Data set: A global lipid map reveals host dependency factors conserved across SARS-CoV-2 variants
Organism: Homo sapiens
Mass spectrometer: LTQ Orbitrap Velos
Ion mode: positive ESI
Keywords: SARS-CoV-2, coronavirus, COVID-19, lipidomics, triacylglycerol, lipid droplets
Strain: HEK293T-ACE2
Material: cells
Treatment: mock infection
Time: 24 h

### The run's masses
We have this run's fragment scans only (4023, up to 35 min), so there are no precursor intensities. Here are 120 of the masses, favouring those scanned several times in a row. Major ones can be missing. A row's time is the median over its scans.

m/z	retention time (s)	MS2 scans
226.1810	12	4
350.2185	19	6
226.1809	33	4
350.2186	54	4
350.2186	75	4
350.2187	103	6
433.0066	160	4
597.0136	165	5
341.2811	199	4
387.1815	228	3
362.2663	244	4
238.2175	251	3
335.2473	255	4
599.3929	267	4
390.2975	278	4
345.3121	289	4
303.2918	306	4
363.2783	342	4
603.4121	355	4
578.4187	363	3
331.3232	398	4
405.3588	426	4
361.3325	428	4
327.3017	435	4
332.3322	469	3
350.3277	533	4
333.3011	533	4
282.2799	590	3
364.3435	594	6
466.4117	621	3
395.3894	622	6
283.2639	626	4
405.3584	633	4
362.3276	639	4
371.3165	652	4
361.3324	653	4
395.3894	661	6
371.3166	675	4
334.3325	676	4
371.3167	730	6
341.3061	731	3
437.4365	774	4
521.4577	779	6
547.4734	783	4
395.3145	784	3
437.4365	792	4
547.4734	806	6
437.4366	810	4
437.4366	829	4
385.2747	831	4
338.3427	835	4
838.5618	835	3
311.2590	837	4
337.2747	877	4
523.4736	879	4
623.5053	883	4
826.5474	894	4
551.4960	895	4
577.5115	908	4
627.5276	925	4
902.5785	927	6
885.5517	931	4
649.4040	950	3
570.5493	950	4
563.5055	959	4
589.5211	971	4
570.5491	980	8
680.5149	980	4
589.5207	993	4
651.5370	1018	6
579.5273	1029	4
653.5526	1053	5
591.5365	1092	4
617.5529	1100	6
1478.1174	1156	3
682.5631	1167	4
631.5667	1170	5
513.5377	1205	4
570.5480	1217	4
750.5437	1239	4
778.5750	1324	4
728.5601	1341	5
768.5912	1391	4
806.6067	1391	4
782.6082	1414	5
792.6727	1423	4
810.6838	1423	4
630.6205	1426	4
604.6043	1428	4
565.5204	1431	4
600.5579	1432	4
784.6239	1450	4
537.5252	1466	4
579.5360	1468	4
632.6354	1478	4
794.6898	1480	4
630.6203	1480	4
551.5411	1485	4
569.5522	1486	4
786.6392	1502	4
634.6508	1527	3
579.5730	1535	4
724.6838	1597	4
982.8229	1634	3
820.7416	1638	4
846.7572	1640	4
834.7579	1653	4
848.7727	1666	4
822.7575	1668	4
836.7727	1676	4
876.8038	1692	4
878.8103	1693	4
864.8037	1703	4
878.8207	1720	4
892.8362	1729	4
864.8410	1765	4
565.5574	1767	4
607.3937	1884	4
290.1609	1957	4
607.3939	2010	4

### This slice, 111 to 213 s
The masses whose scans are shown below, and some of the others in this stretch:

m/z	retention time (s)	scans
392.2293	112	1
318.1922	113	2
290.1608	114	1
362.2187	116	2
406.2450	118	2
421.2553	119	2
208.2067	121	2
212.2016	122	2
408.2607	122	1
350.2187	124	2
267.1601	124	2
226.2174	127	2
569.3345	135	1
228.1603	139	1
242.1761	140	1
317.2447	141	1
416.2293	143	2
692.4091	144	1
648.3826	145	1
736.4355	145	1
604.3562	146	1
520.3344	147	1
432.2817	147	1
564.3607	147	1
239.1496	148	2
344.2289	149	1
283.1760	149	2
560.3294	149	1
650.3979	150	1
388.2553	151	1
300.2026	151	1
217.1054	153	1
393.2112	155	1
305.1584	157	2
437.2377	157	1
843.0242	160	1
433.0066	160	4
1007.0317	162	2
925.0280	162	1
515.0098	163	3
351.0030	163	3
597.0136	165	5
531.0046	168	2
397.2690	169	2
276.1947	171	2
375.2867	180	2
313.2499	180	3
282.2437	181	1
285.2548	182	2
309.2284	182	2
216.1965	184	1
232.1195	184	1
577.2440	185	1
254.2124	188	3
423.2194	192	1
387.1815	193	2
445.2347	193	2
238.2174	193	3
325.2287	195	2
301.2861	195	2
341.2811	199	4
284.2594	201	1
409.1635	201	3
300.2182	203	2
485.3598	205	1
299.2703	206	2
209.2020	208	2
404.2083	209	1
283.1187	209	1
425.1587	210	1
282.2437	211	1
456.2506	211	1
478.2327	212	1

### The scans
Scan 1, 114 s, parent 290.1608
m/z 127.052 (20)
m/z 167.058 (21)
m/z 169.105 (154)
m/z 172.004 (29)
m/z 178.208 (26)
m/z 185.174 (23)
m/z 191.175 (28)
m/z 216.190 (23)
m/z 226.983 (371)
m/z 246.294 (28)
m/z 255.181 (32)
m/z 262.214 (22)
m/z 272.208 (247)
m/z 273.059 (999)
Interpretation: Composition C13H24NO6+; not identified further. A better scan would help confirm this. Much of the strong signal is not assigned to this ion.

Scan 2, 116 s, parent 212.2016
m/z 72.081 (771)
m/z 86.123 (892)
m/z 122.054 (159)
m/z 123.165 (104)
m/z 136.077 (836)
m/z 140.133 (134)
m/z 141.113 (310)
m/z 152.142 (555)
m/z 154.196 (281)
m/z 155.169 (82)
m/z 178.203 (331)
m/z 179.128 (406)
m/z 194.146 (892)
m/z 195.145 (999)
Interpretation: Best ion formula, uncertain: C13H26NO+. Much of the strong signal is not assigned to this ion.

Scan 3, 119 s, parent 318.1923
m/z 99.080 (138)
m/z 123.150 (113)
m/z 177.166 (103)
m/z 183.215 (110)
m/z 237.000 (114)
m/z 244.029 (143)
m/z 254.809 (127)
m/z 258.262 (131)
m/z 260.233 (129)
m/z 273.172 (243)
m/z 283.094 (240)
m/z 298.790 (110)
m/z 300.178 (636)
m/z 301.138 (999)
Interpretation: Neutral losses: CH3NO to 273.172.

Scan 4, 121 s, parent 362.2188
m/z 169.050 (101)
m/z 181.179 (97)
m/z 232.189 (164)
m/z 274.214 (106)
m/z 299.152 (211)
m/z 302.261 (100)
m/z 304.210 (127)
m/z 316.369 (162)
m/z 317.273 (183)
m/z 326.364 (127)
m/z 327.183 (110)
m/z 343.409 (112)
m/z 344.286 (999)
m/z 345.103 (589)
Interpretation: Neutral losses: H2O + NH3 to 327.183.

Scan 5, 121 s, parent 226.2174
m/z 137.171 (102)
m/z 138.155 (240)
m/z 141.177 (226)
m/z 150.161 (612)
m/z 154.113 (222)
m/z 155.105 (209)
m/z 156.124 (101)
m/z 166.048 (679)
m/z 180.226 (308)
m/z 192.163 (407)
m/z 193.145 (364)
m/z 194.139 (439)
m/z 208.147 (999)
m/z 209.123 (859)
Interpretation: Best ion formula, uncertain: C14H28NO+. A better scan would help confirm this. Much of the strong signal is not assigned to this ion.

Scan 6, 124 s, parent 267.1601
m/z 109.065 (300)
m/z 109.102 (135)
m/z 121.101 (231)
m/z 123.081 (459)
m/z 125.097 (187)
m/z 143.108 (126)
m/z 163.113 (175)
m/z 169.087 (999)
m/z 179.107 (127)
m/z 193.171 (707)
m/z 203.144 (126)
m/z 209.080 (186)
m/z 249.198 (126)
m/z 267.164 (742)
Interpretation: Fragment formulas: 169.087 C9H13O3+, 123.081 C8H11O+, 121.101 C9H13+, 109.065 C7H9O+. C15H23O4+; most likely C15H22O4 as [M+H]+. No structure assigned. (p = 0.85)

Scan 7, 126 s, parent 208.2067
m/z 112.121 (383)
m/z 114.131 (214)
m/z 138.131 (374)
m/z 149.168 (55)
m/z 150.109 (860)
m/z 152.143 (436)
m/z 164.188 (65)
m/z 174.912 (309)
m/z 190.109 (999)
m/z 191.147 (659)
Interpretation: Best ion formula, uncertain: C14H26N+. Much of the strong signal is not assigned to this ion.

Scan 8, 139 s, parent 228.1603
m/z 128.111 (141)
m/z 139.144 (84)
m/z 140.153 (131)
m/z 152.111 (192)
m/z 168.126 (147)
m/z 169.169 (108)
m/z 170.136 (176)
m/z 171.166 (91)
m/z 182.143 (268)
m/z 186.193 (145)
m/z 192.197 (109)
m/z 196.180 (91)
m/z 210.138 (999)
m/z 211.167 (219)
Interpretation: Best ion formula, uncertain: C12H22NO3+. Much of the strong signal is not assigned to this ion.

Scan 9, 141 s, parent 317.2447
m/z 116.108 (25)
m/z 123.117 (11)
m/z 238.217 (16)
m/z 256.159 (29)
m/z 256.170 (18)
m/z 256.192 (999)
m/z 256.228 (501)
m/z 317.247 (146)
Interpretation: Ranked ion formulas (unconfirmed): C16H33N2O4+ 0.70. The first would be C16H32N2O4 as [M+H]+. If C16H33N2O4+: fragments: 256.228 C15H30NO2+, 256.192 C14H26NO3+.

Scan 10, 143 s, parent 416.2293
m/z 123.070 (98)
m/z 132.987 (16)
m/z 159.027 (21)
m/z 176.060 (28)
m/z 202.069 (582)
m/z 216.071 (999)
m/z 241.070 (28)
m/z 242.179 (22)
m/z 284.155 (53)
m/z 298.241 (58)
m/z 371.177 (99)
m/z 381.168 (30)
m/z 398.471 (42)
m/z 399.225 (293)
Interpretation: C20H34NO8+; most likely C20H33NO8 as [M+H]+. No structure assigned. A better scan would help confirm this. (p = 0.89)

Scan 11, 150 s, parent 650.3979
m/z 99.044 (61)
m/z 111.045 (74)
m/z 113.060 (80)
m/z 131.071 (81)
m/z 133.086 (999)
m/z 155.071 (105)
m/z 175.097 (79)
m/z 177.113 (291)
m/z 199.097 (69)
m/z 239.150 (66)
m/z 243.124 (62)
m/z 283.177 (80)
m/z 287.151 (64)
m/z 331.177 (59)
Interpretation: Ranked ion formulas (unconfirmed): C28H60NO15+ 0.13. Low-mass fragments fit 155.071 C8H11O3+.

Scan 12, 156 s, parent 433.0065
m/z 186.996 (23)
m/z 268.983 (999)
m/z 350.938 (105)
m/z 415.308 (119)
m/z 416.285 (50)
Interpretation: Probably not a sample metabolite as such: salt cluster ion, C10H15O10Na6+. A better scan would help confirm this. (p = 0.85)

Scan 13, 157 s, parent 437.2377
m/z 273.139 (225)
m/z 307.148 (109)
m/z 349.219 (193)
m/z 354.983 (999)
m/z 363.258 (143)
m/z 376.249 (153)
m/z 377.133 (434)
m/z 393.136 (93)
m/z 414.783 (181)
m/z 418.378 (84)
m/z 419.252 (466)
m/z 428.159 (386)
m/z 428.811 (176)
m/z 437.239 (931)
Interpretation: Best ion formula, uncertain: C18H38NaO10+. This ion alone may not settle the call. Much of the strong signal is not assigned to this ion.

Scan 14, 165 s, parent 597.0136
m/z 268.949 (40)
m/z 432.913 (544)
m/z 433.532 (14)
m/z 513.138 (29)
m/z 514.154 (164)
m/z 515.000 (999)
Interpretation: Probably not a sample metabolite as such: salt cluster ion, C14H21O14Na8+. A better scan would help confirm this. (p = 0.92)

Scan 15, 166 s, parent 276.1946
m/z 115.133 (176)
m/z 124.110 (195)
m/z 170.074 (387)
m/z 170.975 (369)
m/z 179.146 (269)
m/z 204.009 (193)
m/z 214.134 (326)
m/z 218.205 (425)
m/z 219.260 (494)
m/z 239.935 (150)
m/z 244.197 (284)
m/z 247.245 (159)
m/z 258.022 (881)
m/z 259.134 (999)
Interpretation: Best ion formula, uncertain: C17H26NO2+. A better scan would help confirm this. Much of the strong signal is not assigned to this ion.

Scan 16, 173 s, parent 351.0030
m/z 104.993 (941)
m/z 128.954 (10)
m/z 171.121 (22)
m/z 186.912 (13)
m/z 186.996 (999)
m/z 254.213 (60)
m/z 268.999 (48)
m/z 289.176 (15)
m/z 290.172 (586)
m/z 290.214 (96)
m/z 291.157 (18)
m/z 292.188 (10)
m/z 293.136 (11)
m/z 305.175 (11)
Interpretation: Probably not a sample metabolite as such: salt cluster ion, C8H12O8Na5+. (p = 0.70)

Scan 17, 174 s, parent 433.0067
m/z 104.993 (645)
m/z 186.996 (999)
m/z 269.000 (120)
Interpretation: Probably not a sample metabolite as such: salt cluster ion, C10H15O10Na6+. (p = 0.87)

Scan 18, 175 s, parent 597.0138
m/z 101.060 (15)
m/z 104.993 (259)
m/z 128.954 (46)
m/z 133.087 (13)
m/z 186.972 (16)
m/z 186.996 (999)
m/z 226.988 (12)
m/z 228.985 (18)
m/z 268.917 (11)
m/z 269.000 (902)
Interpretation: Probably not a sample metabolite as such: salt cluster ion, C14H21O14Na8+. (p = 0.94)

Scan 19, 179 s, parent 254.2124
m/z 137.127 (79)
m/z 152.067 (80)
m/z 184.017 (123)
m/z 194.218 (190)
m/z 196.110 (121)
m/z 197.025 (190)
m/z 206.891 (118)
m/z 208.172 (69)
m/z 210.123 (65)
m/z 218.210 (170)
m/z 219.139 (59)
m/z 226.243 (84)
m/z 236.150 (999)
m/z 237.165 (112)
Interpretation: Best ion formula, uncertain: C15H28NO2+. Much of the strong signal is not assigned to this ion.

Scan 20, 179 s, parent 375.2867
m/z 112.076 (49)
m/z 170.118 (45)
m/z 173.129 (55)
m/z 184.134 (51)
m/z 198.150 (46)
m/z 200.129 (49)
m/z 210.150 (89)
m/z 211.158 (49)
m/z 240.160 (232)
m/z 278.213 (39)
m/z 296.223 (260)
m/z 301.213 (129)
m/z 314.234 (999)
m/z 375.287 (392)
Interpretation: Best ion formula, uncertain: C19H39N2O5+. This ion alone may not settle the call. (p = 0.58)

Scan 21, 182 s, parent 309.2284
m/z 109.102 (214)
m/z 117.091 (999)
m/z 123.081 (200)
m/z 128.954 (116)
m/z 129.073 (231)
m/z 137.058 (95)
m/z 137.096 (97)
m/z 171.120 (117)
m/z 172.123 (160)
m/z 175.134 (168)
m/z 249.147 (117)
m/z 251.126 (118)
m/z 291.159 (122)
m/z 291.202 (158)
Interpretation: Tentatively PPG (5), CC(O)COC(C)COC(C)COC(C)COC(C)CO or a related isomer (C15H32O6, [M+H]+). A better scan would help confirm this. (p = 0.64).
Possible structures for C15H32O6 [M+H]+ (probability):
  PPG (5), CC(O)COC(C)COC(C)COC(C)COC(C)CO: 41%
  CC(O)COC(C)COCC(C)OCC(C)OCC(C)O: 4%
  CC(O)COCC(C)OC(C)COCC(C)OC(C)CO: 4%
  other: 51%

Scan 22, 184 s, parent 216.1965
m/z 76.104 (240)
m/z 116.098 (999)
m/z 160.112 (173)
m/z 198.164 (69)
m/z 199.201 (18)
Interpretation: Composition C12H26NO2+; not identified further. Much of the strong signal is not assigned to this ion.

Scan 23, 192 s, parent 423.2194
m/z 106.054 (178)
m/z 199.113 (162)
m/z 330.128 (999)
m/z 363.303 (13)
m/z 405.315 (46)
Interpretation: Ranked ion formulas (unconfirmed): C27H27N4O+ 0.22.

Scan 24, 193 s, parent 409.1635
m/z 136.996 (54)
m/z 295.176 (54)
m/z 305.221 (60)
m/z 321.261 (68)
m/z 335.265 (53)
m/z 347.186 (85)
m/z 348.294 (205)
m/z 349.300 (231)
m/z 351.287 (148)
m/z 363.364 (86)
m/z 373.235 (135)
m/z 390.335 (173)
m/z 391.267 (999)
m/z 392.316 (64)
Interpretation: Best ion formula, uncertain: C22H26NaO6+. This ion alone may not settle the call. Much of the strong signal is not assigned to this ion.

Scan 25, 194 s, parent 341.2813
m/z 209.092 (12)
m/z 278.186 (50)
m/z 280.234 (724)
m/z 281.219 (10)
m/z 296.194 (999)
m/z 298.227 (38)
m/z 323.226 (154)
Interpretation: Best ion formula, uncertain: C19H37N2O3+. A better scan would help confirm this. Much of the strong signal is not assigned to this ion.

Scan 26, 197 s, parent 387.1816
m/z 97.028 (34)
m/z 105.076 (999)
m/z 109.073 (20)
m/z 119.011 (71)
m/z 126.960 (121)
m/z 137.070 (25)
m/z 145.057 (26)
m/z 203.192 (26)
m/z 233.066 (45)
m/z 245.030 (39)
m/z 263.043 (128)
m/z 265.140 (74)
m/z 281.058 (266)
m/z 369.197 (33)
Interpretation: Best ion formula, uncertain: C22H27O6+. A better scan would help confirm this.

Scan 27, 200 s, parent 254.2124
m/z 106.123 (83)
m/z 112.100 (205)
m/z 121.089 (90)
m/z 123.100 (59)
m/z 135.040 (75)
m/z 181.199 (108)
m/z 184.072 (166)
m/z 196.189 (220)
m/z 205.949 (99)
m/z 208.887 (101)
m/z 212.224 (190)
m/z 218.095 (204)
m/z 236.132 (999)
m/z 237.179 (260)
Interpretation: Best ion formula, uncertain: C15H28NO2+. A better scan would help confirm this. Much of the strong signal is not assigned to this ion.

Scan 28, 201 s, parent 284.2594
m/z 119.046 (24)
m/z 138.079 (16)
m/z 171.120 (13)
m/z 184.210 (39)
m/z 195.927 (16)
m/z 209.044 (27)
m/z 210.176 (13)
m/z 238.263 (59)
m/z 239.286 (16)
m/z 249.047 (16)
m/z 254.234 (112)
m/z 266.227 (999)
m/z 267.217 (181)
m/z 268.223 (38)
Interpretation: Best ion formula, uncertain: C17H34NO2+. A better scan would help confirm this. Much of the strong signal is not assigned to this ion.

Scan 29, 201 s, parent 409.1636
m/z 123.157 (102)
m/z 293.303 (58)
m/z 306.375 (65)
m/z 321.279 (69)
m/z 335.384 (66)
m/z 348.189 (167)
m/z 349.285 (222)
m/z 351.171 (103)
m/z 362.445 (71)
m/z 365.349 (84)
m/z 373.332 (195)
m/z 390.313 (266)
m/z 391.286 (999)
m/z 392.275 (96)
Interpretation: Best ion formula, uncertain: C22H26NaO6+. Much of the strong signal is not assigned to this ion.

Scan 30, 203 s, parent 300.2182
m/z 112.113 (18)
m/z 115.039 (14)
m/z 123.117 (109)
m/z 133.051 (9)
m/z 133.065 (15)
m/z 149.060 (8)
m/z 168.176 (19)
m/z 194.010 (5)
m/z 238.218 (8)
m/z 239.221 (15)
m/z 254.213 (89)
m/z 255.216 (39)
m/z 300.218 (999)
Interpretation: Peaks explained: 254.213 C15H28NO2+, 123.117 C9H15+. Best ion formula, uncertain: C16H30NO4+. (p = 0.81)

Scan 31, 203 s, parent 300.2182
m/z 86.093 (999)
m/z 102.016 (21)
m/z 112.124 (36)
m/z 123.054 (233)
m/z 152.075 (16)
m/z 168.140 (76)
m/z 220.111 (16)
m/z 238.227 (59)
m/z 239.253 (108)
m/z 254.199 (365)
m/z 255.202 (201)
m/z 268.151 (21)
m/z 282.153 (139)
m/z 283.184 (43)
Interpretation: Best ion formula, uncertain: C16H30NO4+. A better scan would help confirm this. Much of the strong signal is not assigned to this ion.

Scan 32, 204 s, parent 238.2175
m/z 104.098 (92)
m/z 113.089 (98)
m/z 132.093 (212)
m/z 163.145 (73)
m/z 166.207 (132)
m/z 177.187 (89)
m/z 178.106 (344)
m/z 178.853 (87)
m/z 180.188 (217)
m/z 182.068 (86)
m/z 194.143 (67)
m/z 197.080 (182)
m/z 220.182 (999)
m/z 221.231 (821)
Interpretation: Best ion formula, uncertain: C15H28NO+. Much of the strong signal is not assigned to this ion.

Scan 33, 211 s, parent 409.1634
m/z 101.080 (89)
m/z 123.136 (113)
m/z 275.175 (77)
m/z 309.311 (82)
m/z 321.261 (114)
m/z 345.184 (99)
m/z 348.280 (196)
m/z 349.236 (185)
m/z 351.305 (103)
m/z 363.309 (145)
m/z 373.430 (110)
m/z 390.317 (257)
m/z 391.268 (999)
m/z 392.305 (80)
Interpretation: Best ion formula, uncertain: C22H26NaO6+.

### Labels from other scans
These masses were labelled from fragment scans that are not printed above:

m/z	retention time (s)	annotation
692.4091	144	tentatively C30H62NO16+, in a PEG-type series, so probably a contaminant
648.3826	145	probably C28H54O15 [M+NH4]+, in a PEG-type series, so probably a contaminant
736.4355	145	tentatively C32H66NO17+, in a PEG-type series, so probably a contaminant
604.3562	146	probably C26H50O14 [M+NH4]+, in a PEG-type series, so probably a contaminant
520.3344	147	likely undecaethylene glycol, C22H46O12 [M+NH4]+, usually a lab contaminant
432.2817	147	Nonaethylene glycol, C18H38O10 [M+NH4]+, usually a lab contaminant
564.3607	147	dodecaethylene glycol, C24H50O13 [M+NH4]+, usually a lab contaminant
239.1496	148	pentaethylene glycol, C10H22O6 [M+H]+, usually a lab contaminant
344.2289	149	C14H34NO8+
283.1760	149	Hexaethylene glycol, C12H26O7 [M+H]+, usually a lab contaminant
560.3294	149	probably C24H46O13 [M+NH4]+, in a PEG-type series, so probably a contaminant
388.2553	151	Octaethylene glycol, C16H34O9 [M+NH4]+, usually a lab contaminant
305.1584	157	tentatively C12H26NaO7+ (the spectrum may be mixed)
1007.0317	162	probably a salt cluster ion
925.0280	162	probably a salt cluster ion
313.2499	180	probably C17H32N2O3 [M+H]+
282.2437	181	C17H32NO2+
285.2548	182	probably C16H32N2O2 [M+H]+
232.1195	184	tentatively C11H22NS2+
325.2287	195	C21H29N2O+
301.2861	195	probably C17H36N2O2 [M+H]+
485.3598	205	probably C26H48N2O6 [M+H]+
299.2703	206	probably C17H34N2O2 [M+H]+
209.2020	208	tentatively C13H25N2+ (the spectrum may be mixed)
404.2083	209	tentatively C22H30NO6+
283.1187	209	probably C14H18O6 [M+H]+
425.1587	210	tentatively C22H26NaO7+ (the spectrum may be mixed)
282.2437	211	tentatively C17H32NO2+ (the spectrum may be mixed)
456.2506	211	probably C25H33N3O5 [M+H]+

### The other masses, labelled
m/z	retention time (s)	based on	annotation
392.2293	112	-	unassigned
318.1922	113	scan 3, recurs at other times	unassigned (perhaps background, or a peak's tail)
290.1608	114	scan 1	probably C13H24NO6+ (the spectrum may be mixed)
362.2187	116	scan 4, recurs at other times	unassigned (perhaps background, or a peak's tail)
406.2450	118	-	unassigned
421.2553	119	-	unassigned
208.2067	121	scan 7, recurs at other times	tentatively C14H26N+ (the spectrum may be mixed) (perhaps background, or a peak's tail)
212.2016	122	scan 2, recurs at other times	tentatively C13H26NO+ (the spectrum may be mixed) (perhaps background, or a peak's tail)
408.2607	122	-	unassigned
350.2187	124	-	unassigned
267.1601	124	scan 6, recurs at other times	probably C15H22O4 [M+H]+ (perhaps background, or a peak's tail)
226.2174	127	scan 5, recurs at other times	tentatively C14H28NO+ (the spectrum may be mixed) (perhaps background, or a peak's tail)
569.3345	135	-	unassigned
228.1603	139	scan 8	tentatively C12H22NO3+ (the spectrum may be mixed)
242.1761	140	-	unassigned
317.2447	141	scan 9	unassigned
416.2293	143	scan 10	probably C20H33NO8 [M+H]+
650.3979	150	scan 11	unassigned
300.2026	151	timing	probably [M+NH4]+ of the molecule that gives 283.1760 (Hexaethylene glycol), usually a lab contaminant
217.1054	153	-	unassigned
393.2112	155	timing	probably [M+Na]+ of the molecule that gives 388.2553 (Octaethylene glycol), usually a lab contaminant
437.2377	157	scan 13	tentatively C18H38NaO10+ (the spectrum may be mixed)
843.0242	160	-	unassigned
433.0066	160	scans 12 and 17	probably a salt cluster ion
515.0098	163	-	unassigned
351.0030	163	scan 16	probably a salt cluster ion
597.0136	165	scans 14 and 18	probably a salt cluster ion
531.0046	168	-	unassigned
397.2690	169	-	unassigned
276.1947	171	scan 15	tentatively C17H26NO2+ (the spectrum may be mixed)
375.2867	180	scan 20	tentatively C19H39N2O5+
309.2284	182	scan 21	tentatively PPG (5) or an isomer, C15H32O6 [M+H]+, usually a lab contaminant
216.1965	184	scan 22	probably C12H26NO2+ (the spectrum may be mixed)
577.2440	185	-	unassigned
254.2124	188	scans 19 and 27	tentatively C15H28NO2+ (the spectrum may be mixed)
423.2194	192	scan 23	unassigned
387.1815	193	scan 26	tentatively C22H27O6+
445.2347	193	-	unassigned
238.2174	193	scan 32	tentatively C15H28NO+ (the spectrum may be mixed)
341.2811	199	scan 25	tentatively C19H37N2O3+ (the spectrum may be mixed)
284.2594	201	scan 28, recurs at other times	tentatively C17H34NO2+ (the spectrum may be mixed) (perhaps background, or a peak's tail)
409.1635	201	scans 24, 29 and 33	tentatively C22H26NaO6+ (the spectrum may be mixed)
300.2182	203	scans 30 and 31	tentatively C16H30NO4+
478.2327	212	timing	probably [M+Na]+ of the molecule that gives 456.2506 (C25H33N3O5)

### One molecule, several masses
- At 149 s, 2 masses probably come from one molecule, Hexaethylene glycol (C12H26O7), usually a lab contaminant: 283.1760 [M+H]+ and 300.2026 [M+NH4]+.
- At 151 s, 2 masses probably come from one molecule, Octaethylene glycol (C16H34O9), usually a lab contaminant: 388.2553 [M+NH4]+ and 393.2112 [M+Na]+.
- At 211 s, 2 masses probably come from one molecule, C25H33N3O5: 456.2506 [M+H]+ and 478.2327 [M+Na]+.